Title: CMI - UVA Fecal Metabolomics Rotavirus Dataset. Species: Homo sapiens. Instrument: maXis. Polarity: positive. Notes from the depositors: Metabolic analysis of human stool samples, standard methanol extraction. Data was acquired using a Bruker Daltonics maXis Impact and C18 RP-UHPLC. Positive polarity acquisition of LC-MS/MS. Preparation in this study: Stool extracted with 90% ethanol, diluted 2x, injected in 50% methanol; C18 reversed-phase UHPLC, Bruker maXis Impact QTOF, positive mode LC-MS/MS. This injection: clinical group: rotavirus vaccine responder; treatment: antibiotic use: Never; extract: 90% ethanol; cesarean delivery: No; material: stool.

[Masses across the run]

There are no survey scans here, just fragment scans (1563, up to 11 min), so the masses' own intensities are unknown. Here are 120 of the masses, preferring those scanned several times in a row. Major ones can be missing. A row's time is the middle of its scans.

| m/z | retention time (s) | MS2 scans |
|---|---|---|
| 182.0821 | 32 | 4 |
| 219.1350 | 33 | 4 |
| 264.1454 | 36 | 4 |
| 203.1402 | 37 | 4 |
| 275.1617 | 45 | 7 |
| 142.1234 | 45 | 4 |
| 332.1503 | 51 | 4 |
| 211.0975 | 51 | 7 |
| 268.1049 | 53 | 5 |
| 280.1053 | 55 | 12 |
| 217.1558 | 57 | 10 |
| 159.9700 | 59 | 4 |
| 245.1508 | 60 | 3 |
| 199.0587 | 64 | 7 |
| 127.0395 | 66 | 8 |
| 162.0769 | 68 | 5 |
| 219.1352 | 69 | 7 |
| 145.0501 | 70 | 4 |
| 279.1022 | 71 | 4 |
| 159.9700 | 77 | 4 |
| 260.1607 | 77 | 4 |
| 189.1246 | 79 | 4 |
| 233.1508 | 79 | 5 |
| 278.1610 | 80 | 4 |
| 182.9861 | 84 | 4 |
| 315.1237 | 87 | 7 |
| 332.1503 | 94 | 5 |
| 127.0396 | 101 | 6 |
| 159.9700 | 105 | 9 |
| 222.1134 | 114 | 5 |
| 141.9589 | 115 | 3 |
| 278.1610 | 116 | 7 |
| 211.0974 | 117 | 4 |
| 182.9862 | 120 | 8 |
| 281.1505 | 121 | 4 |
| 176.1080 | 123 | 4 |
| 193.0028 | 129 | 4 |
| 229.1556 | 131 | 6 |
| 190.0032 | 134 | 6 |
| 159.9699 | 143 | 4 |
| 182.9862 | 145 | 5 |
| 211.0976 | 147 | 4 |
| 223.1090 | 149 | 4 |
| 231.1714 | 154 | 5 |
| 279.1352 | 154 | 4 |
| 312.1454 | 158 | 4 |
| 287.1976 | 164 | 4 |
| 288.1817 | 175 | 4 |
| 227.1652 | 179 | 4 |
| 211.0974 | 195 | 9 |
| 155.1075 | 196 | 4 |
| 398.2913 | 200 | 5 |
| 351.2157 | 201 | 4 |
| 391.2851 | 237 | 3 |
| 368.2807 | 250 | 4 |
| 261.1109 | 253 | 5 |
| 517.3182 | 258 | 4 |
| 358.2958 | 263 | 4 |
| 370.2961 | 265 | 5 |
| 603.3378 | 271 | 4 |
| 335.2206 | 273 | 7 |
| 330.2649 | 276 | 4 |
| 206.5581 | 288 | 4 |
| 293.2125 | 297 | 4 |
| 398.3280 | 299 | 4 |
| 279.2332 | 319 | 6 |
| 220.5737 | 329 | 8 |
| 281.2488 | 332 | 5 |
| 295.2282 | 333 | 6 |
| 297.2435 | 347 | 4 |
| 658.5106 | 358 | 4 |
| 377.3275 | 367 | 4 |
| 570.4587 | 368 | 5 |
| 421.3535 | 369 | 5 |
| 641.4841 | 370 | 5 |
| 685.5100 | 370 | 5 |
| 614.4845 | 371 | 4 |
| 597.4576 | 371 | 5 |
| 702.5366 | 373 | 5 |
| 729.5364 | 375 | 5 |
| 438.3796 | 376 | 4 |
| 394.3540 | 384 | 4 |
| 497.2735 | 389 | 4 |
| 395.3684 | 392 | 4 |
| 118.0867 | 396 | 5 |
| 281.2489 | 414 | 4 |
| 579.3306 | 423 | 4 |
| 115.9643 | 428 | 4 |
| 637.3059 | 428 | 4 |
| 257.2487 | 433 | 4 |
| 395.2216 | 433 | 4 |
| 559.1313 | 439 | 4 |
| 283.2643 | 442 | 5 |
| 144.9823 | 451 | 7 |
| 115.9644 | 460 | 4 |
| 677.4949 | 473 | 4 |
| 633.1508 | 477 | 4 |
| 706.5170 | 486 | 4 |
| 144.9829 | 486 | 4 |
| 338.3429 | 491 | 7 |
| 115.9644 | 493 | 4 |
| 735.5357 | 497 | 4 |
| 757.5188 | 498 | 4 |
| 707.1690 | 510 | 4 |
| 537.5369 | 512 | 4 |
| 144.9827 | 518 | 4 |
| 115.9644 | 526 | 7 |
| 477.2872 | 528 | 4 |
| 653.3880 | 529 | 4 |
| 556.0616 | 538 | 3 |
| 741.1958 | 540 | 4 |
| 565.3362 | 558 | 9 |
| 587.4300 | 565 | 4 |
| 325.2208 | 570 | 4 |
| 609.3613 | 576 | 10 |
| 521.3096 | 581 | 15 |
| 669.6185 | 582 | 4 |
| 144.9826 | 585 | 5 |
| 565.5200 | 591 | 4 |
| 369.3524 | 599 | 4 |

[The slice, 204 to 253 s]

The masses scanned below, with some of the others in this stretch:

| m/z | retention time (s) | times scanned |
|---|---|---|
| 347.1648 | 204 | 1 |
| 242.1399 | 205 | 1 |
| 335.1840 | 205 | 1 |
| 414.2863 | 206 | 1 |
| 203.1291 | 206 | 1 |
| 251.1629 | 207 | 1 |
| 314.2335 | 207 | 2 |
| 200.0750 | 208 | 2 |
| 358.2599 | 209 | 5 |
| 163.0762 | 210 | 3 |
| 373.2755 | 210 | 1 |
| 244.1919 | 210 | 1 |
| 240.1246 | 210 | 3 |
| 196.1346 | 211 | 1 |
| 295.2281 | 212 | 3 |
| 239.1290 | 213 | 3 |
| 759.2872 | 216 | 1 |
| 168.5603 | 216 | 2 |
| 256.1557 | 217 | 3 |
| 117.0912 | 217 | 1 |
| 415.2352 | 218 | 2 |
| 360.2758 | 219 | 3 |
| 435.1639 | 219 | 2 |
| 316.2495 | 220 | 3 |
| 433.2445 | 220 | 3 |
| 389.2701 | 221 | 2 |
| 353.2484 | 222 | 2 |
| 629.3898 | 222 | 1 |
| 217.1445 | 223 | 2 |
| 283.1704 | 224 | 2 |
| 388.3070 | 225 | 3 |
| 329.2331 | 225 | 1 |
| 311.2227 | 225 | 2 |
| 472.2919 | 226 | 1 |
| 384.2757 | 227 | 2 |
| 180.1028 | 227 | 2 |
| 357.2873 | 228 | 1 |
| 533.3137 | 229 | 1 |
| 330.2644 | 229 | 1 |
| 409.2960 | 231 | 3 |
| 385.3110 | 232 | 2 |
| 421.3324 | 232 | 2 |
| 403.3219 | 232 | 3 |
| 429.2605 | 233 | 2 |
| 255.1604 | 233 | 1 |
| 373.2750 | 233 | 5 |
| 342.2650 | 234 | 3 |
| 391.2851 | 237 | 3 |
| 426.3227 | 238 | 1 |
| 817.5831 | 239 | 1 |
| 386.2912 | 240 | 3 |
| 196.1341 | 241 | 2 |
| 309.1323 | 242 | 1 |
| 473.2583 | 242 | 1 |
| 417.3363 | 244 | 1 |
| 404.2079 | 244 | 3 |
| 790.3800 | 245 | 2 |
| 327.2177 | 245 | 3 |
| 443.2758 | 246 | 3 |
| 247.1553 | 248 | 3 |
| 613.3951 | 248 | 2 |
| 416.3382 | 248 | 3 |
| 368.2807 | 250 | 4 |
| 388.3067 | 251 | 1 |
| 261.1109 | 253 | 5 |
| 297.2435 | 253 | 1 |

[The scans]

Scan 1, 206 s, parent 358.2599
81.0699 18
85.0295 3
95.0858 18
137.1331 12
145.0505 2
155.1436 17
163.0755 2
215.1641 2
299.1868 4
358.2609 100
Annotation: Composition C19H36NO5+; not identified further.
Annotated peaks:
- 81.0699 C6H9+
- 85.0295 C4H5O2+
- 95.0858 C7H11+
- 137.1331 C10H17+
- 145.0505 C6H9O4+
- 155.1436 C10H19O+
- 163.0755 C10H11O2+
- 215.1641 C12H23O3+
- 299.1868 C16H27O5+ (loss of C3H9N)
- 358.2609 precursor

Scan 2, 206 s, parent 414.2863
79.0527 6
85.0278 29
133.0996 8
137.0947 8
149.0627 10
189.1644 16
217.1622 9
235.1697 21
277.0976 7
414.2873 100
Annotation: Best ion formula, uncertain: C22H40NO6+.

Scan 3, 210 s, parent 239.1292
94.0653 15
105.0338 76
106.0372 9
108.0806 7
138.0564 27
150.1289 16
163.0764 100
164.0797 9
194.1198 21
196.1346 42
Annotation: Ion C13H19O4+, likely [M+H]+ of C13H18O4; structure open.
Annotated peaks:
- 105.0338 C7H5O+
- 163.0764 C10H11O2+ (loss of C3H8O2)
Candidates for C13H18O4 [M+H]+, with the chance of each:
- 1-(2-hydroxypropoxy)propan-2-yl benzoate, CC(O)COCC(C)OC(=O)c1ccccc1: 0.07
- 1-(1-hydroxypropan-2-yloxy)propan-2-yl benzoate, CC(CO)OCC(C)OC(=O)c1ccccc1: 0.03
- something else: 0.90

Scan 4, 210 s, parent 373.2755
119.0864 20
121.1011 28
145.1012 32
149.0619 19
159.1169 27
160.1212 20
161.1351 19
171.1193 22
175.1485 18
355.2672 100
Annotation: Composition C24H37O3+; not identified further.

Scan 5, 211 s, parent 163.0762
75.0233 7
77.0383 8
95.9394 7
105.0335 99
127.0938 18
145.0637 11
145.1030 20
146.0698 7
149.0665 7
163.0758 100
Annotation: Composition C10H11O2+; not identified further. Possibly formed in the source.
Annotated peaks:
- 77.0383 C6H5+ (loss of C4H6O2)
- 105.0335 C7H5O+ (loss of C3H6O)
- 163.0758 precursor

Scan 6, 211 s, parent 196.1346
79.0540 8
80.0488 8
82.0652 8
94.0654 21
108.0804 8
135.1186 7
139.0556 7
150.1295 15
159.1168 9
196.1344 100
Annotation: Best ion formula, uncertain: C11H18NO2+.

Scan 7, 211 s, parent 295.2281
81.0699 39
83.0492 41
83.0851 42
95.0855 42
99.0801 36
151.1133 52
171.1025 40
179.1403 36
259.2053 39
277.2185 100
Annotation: Composition C18H31O3+; not identified further.
Annotated peaks:
- 81.0699 C6H9+
- 83.0492 C5H7O+
- 83.0851 C6H11+
- 95.0855 C7H11+
- 99.0801 C6H11O+
- 151.1133 C10H15O+
- 171.1025 C9H15O3+
- 259.2053 C18H27O+ (loss of 2 H2O)
- 277.2185 C18H29O2+ (loss of H2O)

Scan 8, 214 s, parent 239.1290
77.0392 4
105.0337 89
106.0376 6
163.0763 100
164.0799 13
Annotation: Ion C13H19O4+, likely [M+H]+ of C13H18O4; structure open. Likely class: Benzene and substituted derivatives.
Annotated peaks:
- 77.0392 C6H5+
- 105.0337 C7H5O+
- 163.0763 C10H11O2+ (loss of C3H8O2)

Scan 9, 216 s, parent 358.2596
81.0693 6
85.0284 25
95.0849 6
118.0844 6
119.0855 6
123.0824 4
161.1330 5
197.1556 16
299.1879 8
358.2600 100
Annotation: Lipid: CAR 12:1;O (C19H35NO5, [M+H]+). The places of the oxygens and of any double bond are not determined.
Annotated peaks:
- 81.0693 C6H9+
- 85.0284 C4H5O2+
- 119.0855 C9H11+
- 161.1330 C12H17+
- 299.1879 C16H27O5+ (loss of C3H9N)
- 358.2600 precursor

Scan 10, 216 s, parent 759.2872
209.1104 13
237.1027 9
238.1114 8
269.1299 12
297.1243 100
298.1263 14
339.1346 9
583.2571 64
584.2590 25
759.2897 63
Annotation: Ion C39H43N4O12+, likely [M+H]+ of C39H42N4O12; structure open. Likely class: Tetrapyrroles and derivatives. This scan alone may not settle the call.
Annotated peaks:
- 237.1027 C15H13N2O+
- 269.1299 C16H17N2O2+
- 297.1243 C17H17N2O3+
- 339.1346 C19H19N2O4+
- 583.2571 C33H35N4O6+
- 759.2897 precursor

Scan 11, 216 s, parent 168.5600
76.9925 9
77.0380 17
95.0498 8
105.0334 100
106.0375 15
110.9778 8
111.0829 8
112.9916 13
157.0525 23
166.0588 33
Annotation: No confident formula. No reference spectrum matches.

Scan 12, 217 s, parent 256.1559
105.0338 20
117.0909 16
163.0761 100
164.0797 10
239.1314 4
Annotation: Comes out with scan 3, and together they fit one molecule, C13H18O4, as [M+H]+ there and [M+NH4]+ here. The ion is then C13H22NO4+.
Annotated peaks:
- 105.0338 C7H5O+
- 117.0909 C6H13O2+
- 163.0761 C10H11O2+
Candidates for C13H18O4 [M+NH4]+, with the chance of each:
- 1-(2-hydroxypropoxy)propan-2-yl benzoate, CC(O)COCC(C)OC(=O)c1ccccc1: 0.28
- 1-(1-hydroxypropan-2-yloxy)propan-2-yl benzoate, CC(CO)OCC(C)OC(=O)c1ccccc1: 0.09
- 2-(2-hydroxypropoxy)propyl benzoate, CC(O)COC(C)COC(=O)c1ccccc1: 0.07
- 2-(1-hydroxypropan-2-yloxy)propyl benzoate, CC(CO)OC(C)COC(=O)c1ccccc1: 0.03
- something else: 0.53

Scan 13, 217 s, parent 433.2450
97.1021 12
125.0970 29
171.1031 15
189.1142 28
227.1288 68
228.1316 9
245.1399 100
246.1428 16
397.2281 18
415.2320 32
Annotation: Best ion formula, uncertain: C21H37O9+.
Annotated peaks:
- 97.1021 C7H13+
- 125.0970 C8H13O+
- 171.1031 C9H15O3+
- 227.1288 C12H19O4+
- 245.1399 C12H21O5+
- 415.2320 C21H35O8+ (loss of H2O)

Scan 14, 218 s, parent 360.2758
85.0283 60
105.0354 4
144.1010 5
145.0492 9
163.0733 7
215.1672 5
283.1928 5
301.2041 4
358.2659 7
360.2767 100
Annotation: Fragments are those of a acylcarnitine. Mass fits CAR 12:0;O, C19H37NO5, as [M+H]+. The places of the oxygens and of any double bond are not determined.
Annotated peaks:
- 85.0283 C4H5O2+
- 145.0492 C6H9O4+
- 283.1928 C16H27O4+
- 360.2767 precursor

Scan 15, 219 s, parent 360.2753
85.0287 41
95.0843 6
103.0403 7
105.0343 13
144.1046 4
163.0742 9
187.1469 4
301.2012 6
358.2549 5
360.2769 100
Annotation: Best ion formula, uncertain: C19H38NO5+. Likely class: Fatty Acyls.
Annotated peaks:
- 85.0287 C4H5O2+
- 103.0403 C4H7O3+
- 105.0343 C7H5O+
- 301.2012 C16H29O5+ (loss of C3H9N)
- 360.2769 precursor

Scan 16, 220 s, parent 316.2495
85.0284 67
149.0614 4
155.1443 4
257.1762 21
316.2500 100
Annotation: Composition C17H34NO4+; not identified further. Likely class: Fatty Acyls.
Annotated peaks:
- 85.0284 C4H5O2+
- 155.1443 C10H19O+
- 257.1762 C14H25O4+ (loss of C3H9N)
- 316.2500 precursor

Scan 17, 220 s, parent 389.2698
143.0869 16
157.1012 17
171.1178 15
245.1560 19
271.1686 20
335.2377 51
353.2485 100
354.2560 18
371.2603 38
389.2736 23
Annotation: Composition C24H37O4+; not identified further. Likely class: Steroids and steroid derivatives.
Annotated peaks:
- 143.0869 C11H11+
- 157.1012 C12H13+
- 171.1178 C13H15+
- 245.1560 C16H21O2+
- 271.1686 C18H23O2+
- 335.2377 C24H31O+ (loss of 3 H2O)
- 353.2485 C24H33O2+ (loss of 2 H2O)
- 354.2560 C24H34O2+•
- 371.2603 C24H35O3+ (loss of H2O)
- 389.2736 precursor

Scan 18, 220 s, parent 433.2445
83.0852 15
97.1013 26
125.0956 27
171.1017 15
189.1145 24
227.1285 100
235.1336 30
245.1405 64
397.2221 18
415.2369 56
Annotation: Best ion formula, uncertain: C21H37O9+.
Annotated peaks:
- 83.0852 C6H11+
- 97.1013 C7H13+
- 125.0956 C8H13O+
- 171.1017 C9H15O3+
- 227.1285 C12H19O4+
- 235.1336 C14H19O3+
- 245.1405 C12H21O5+
- 397.2221 C21H33O7+ (loss of 2 H2O)

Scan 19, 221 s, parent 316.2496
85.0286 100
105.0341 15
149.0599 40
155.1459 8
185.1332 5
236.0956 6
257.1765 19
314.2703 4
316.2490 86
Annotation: Composition C17H34NO4+; not identified further. Likely class: Fatty Acyls.
Annotated peaks:
- 85.0286 C4H5O2+
- 105.0341 C7H5O+
- 149.0599 C9H9O2+
- 185.1332 C14H17+
- 257.1765 C14H25O4+ (loss of C3H9N)
- 316.2490 precursor

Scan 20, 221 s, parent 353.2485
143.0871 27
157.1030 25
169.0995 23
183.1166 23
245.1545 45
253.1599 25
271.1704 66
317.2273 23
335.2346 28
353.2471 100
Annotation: Composition C24H33O2+; not identified further. Possibly formed in the source.
Annotated peaks:
- 143.0871 C11H11+
- 183.1166 C14H15+
- 245.1545 C16H21O2+
- 253.1599 C18H21O+
- 271.1704 C18H23O2+ (loss of C6H10)
- 317.2273 C24H29+ (loss of 2 H2O)
- 353.2471 precursor

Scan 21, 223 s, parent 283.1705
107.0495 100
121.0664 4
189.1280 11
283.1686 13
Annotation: Composition C19H23O2+; not identified further.
Annotated peaks:
- 107.0495 C7H7O+
- 189.1280 C13H17O+ (loss of C6H6O)
- 283.1686 precursor
Candidates for C19H24O3 [M+H-H2O]+, with the chance of each:
- Centrolobol, Oc1ccc(CCCCC(O)CCc2ccc(O)cc2)cc1: 0.10
- something else: 0.90

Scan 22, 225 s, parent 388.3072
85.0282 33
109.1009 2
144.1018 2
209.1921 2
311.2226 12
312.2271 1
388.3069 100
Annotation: Lipid: CAR 14:0;O (C21H41NO5, [M+H]+). Only the carbons, unsaturation and extra oxygens of the chain are known.
Annotated peaks:
- 85.0282 C4H5O2+
- 109.1009 C8H13+
- 144.1018 C7H14NO2+
- 311.2226 C18H31O4+
- 388.3069 precursor

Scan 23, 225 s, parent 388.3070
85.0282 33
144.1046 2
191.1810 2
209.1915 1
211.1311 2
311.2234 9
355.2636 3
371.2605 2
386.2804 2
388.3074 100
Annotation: Composition C21H42NO5+; not identified further. Likely class: Fatty Acyls.
Annotated peaks:
- 85.0282 C4H5O2+
- 191.1810 C14H23+
- 209.1915 C14H25O+
- 311.2234 C18H31O4+
- 388.3074 precursor

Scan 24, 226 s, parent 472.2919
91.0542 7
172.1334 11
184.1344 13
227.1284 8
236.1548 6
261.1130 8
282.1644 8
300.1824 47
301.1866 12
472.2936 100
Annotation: Small ions: 91.0542 C7H7+. No confident formula. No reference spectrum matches.

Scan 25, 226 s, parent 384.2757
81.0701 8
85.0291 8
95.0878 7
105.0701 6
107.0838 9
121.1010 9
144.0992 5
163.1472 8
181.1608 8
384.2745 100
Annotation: Best ion formula, uncertain: C21H38NO5+.

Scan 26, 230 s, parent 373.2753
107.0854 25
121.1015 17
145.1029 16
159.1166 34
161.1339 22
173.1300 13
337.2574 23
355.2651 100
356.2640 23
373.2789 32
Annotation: Composition C24H37O3+; not identified further. Likely class: Steroids and steroid derivatives.
Annotated peaks:
- 107.0854 C8H11+
- 121.1015 C9H13+
- 159.1166 C12H15+
- 161.1339 C12H17+
- 355.2651 C24H35O2+ (loss of H2O)
- 373.2789 precursor

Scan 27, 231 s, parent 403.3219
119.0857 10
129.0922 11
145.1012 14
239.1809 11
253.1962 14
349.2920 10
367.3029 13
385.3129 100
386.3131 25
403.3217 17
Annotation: Composition C26H43O3+; not identified further. Likely class: Steroids and steroid derivatives.
Annotated peaks:
- 119.0857 C9H11+
- 129.0922 C7H13O2+
- 145.1012 C11H13+
- 349.2920 C26H37+ (loss of 3 H2O)
- 367.3029 C26H39O+ (loss of 2 H2O)
- 385.3129 C26H41O2+ (loss of H2O)
- 403.3217 precursor

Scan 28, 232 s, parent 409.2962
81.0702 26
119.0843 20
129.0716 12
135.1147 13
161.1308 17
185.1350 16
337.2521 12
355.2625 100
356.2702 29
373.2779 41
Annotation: Composition C24H41O5+; not identified further.
Annotated peaks:
- 81.0702 C6H9+
- 337.2521 C24H33O+
- 355.2625 C24H35O2+ (loss of 3 H2O)
- 356.2702 C24H36O2+•
Candidates for C24H40O5 [M+H]+, with the chance of each:
- Muricholic acid, CC(CCC(=O)O)C1CCC2C3C(O)C(O)C4CC(O)CCC4(C)C3CCC12C: 0.07
- 1,3,12-Trihydroxycholan-24-oic acid, CC(CCC(=O)O)C1CCC2C3CCC4CC(O)CC(O)C4(C)C3CC(O)C12C: 0.05
- cholic acid, CC(CCC(=O)O)C1CCC2C3C(O)CC4CC(O)CCC4(C)C3CC(O)C12C: 0.04
- something else: 0.84

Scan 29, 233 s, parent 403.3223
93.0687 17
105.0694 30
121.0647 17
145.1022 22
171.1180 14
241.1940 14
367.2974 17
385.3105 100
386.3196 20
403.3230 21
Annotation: Composition C26H43O3+; not identified further. Likely class: Steroids and steroid derivatives.
Annotated peaks:
- 105.0694 C8H9+
- 121.0647 C8H9O+
- 145.1022 C11H13+
- 171.1180 C13H15+
- 385.3105 C26H41O2+ (loss of H2O)
- 386.3196 C26H42O2+•
- 403.3230 precursor

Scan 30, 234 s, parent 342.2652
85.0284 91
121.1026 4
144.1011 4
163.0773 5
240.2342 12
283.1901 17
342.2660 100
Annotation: CAR 12:1, C19H35NO4, [M+H]+; acylcarnitine by its class-specific fragments. Double-bond position and branching are not determined.
Annotated peaks:
- 85.0284 C4H5O2+
- 121.1026 C9H13+
- 240.2342 C15H30NO+
- 283.1901 C16H27O4+ (loss of C3H9N)
- 342.2660 precursor

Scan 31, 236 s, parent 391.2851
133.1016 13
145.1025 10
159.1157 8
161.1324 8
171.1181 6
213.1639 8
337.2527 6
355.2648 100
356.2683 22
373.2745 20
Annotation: Composition C24H39O4+; not identified further. Likely class: Steroids and steroid derivatives.
Annotated peaks:
- 133.1016 C10H13+
- 145.1025 C11H13+
- 161.1324 C12H17+
- 171.1181 C13H15+
- 213.1639 C16H21+
- 337.2527 C24H33O+ (loss of 3 H2O)
- 355.2648 C24H35O2+ (loss of 2 H2O)
- 373.2745 C24H37O3+ (loss of H2O)

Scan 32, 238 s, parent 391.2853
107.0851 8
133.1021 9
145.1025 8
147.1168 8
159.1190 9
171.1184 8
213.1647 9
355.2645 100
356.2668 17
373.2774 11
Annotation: Composition C24H39O4+; not identified further. Likely class: Steroids and steroid derivatives.
Annotated peaks:
- 107.0851 C8H11+
- 133.1021 C10H13+
- 145.1025 C11H13+
- 147.1168 C11H15+
- 171.1184 C13H15+
- 213.1647 C16H21+
- 355.2645 C24H35O2+ (loss of 2 H2O)
- 373.2774 C24H37O3+ (loss of H2O)

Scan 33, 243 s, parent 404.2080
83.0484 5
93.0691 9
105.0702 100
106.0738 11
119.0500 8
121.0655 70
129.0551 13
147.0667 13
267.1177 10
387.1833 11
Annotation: Ion C22H30NO6+, likely [M+NH4]+ of C22H26O6; structure open.
Annotated peaks:
- 105.0702 C8H9+
- 119.0500 C8H7O+
- 121.0655 C8H9O+
- 129.0551 C6H9O3+
- 147.0667 C6H11O4+
- 387.1833 C22H27O6+ (loss of NH3)
Candidates for C22H26O6 [M+NH4]+, with the chance of each:
- Cc1ccc(C2OC3COC(c4ccc(C)cc4)OC3C(C(O)CO)O2)cc1: 0.47
- Cc1ccc(C2OCC(C(O)C(O)C3COC(c4ccc(C)cc4)O3)O2)cc1: 0.09
- Cc1ccccc1C1OC2COC(c3ccccc3C)OC2C(C(O)CO)O1: 0.04
- Cc1ccc(C2OCC(C3OC(c4ccc(C)cc4)OC3C(O)CO)O2)cc1: 0.03
- something else: 0.37

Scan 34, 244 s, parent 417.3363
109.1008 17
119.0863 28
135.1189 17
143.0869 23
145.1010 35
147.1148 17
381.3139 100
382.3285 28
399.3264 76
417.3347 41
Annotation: Composition C27H45O3+; not identified further.

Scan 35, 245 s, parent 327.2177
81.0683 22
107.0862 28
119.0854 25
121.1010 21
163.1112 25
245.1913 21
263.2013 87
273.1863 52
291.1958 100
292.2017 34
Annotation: Composition C18H31O5+; not identified further.
Annotated peaks:
- 107.0862 C8H11+
- 119.0854 C9H11+
- 121.1010 C9H13+
- 245.1913 C17H25O+
- 263.2013 C17H27O2+ (loss of CH2O2 + H2O)
- 273.1863 C18H25O2+ (loss of 3 H2O)
- 291.1958 C18H27O3+ (loss of 2 H2O)

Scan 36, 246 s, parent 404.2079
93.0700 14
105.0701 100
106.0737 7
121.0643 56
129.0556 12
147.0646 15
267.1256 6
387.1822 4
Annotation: Ion C22H30NO6+, likely [M+NH4]+ of C22H26O6; structure open.
Annotated peaks:
- 93.0700 C7H9+
- 105.0701 C8H9+
- 121.0643 C8H9O+
- 129.0556 C6H9O3+
- 387.1822 C22H27O6+ (loss of NH3)
Candidates for C22H26O6 [M+NH4]+, with the chance of each:
- Cc1ccc(C2OC3COC(c4ccc(C)cc4)OC3C(C(O)CO)O2)cc1: 0.47
- Cc1ccc(C2OCC(C(O)C(O)C3COC(c4ccc(C)cc4)O3)O2)cc1: 0.09
- Cc1ccccc1C1OC2COC(c3ccccc3C)OC2C(C(O)CO)O1: 0.04
- Cc1ccc(C2OCC(C3OC(c4ccc(C)cc4)OC3C(O)CO)O2)cc1: 0.03
- something else: 0.37

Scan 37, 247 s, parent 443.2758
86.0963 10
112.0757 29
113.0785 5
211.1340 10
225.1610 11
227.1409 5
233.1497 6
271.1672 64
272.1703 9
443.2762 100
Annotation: Small ions: 86.0963 C5H12N+. Commonly read as 86.0963 (leucine or isoleucine immonium), though other structures fit. No confident formula. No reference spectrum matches.

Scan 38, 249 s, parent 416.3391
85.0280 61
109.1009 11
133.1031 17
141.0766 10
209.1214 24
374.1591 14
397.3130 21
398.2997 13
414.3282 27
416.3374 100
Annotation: [M+H]+ of CAR 16:0;O, C23H45NO5 (rule-based lipid annotation).
Annotated peaks:
- 85.0280 C4H5O2+
- 109.1009 C8H13+
- 416.3374 precursor

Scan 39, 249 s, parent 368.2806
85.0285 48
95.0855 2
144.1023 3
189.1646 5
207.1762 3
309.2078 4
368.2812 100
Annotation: [M+H]+ of CAR 14:2, C21H37NO4 (rule-based lipid annotation).
Annotated peaks:
- 85.0285 C4H5O2+
- 95.0855 C7H11+
- 144.1023 C7H14NO2+
- 189.1646 C14H21+
- 207.1762 C14H23O+
- 309.2078 C18H29O4+ (loss of C3H9N)
- 368.2812 precursor

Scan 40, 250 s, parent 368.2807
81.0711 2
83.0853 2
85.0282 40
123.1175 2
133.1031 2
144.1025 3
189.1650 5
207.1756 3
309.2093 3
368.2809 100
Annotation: Fragments are those of a acylcarnitine. Mass fits CAR 14:2, C21H37NO4, as [M+H]+. Double-bond position and branching are not determined.
Annotated peaks:
- 81.0711 C6H9+
- 83.0853 C6H11+
- 85.0282 C4H5O2+
- 123.1175 C9H15+
- 144.1025 C7H14NO2+
- 189.1650 C14H21+
- 207.1756 C14H23O+
- 368.2809 precursor

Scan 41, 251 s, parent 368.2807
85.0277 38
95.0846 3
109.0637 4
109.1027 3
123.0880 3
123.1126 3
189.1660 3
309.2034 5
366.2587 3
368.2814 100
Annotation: Composition C21H38NO4+; not identified further. Likely class: Fatty Acyls.
Annotated peaks:
- 85.0277 C4H5O2+
- 368.2814 precursor

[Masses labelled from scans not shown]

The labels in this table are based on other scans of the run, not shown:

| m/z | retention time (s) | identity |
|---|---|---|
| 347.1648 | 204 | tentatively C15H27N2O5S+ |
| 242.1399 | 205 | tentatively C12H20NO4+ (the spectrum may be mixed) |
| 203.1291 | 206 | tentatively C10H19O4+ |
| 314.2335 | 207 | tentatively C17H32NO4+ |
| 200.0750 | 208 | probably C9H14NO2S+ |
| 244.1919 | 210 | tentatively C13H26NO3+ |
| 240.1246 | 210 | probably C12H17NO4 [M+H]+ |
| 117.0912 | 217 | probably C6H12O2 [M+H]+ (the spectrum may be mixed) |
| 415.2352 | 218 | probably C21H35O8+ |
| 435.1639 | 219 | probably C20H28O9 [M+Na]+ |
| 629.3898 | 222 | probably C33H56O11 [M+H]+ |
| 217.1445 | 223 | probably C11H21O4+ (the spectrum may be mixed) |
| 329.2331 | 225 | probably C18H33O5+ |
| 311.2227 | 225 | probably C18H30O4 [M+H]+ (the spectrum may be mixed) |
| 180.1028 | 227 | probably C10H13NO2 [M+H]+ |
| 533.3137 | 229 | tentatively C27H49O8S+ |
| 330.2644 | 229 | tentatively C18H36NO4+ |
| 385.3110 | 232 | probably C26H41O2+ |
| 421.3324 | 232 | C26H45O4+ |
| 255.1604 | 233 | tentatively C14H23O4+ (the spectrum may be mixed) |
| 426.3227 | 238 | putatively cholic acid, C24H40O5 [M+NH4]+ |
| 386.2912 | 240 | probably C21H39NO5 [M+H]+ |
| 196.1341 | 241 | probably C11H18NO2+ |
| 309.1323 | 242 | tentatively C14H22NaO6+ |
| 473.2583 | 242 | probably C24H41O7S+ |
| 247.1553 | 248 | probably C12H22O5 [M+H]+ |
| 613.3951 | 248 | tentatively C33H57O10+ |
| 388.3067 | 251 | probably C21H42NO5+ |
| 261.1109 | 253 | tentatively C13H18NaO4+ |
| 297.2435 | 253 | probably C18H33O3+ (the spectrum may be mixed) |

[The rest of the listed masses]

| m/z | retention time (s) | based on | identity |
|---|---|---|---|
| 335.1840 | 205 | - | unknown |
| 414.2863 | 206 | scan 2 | tentatively C22H40NO6+ |
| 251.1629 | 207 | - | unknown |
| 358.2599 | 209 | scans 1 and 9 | CAR 12:1;O, C19H35NO5 [M+H]+ |
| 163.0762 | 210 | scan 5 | C10H11O2+ |
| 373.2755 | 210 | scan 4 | probably C24H37O3+ |
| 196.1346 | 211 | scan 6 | tentatively C11H18NO2+ |
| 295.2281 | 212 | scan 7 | C18H31O3+ |
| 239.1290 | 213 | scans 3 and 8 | probably C13H18O4 [M+H]+ |
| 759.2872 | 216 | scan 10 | probably C39H42N4O12 [M+H]+ |
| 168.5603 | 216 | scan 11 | unknown |
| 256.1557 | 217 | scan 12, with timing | probably [M+NH4]+ of the molecule that gives 239.1290 (C13H18O4) |
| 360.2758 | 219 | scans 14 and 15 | CAR 12:0;O, C19H37NO5 [M+H]+ |
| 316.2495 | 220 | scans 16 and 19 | C17H34NO4+ |
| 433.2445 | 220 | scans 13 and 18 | tentatively C21H37O9+ |
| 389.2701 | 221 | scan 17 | C24H37O4+ |
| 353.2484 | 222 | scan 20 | C24H33O2+ |
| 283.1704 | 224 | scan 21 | C19H23O2+ |
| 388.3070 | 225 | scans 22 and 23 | CAR 14:0;O, C21H41NO5 [M+H]+ |
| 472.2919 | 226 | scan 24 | unknown |
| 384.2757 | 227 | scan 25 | tentatively C21H38NO5+ |
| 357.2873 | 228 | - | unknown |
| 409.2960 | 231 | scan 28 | C24H41O5+ |
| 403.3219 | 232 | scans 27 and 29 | C26H43O3+ |
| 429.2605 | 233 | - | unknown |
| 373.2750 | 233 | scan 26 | C24H37O3+ |
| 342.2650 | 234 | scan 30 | CAR 12:1, C19H35NO4 [M+H]+ |
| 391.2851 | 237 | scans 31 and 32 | C24H39O4+ |
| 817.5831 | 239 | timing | probably [2M+H]+ of the molecule that gives 426.3227 (putatively cholic acid) |
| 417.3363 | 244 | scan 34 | probably C27H45O3+ |
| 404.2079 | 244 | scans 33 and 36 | probably C22H26O6 [M+NH4]+ |
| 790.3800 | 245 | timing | probably [2M+NH4]+ of the molecule that gives 404.2079 (C22H26O6) |
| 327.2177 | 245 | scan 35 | C18H31O5+ |
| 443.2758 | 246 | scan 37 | unknown |
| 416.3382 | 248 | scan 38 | CAR 16:0;O, C23H45NO5 [M+H]+ |
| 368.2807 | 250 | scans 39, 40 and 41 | CAR 14:2, C21H37NO4 [M+H]+ |

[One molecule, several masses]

- At 213 s, 2 masses probably come from one molecule, C13H18O4: 239.1290 [M+H]+ and 256.1557 [M+NH4]+.
- At 238 s, 2 masses probably come from one molecule, putatively cholic acid (C24H40O5): 426.3227 [M+NH4]+ and 817.5831 [2M+H]+.
- At 244 s, 2 masses probably come from one molecule, C22H26O6: 404.2079 [M+NH4]+ and 790.3800 [2M+NH4]+.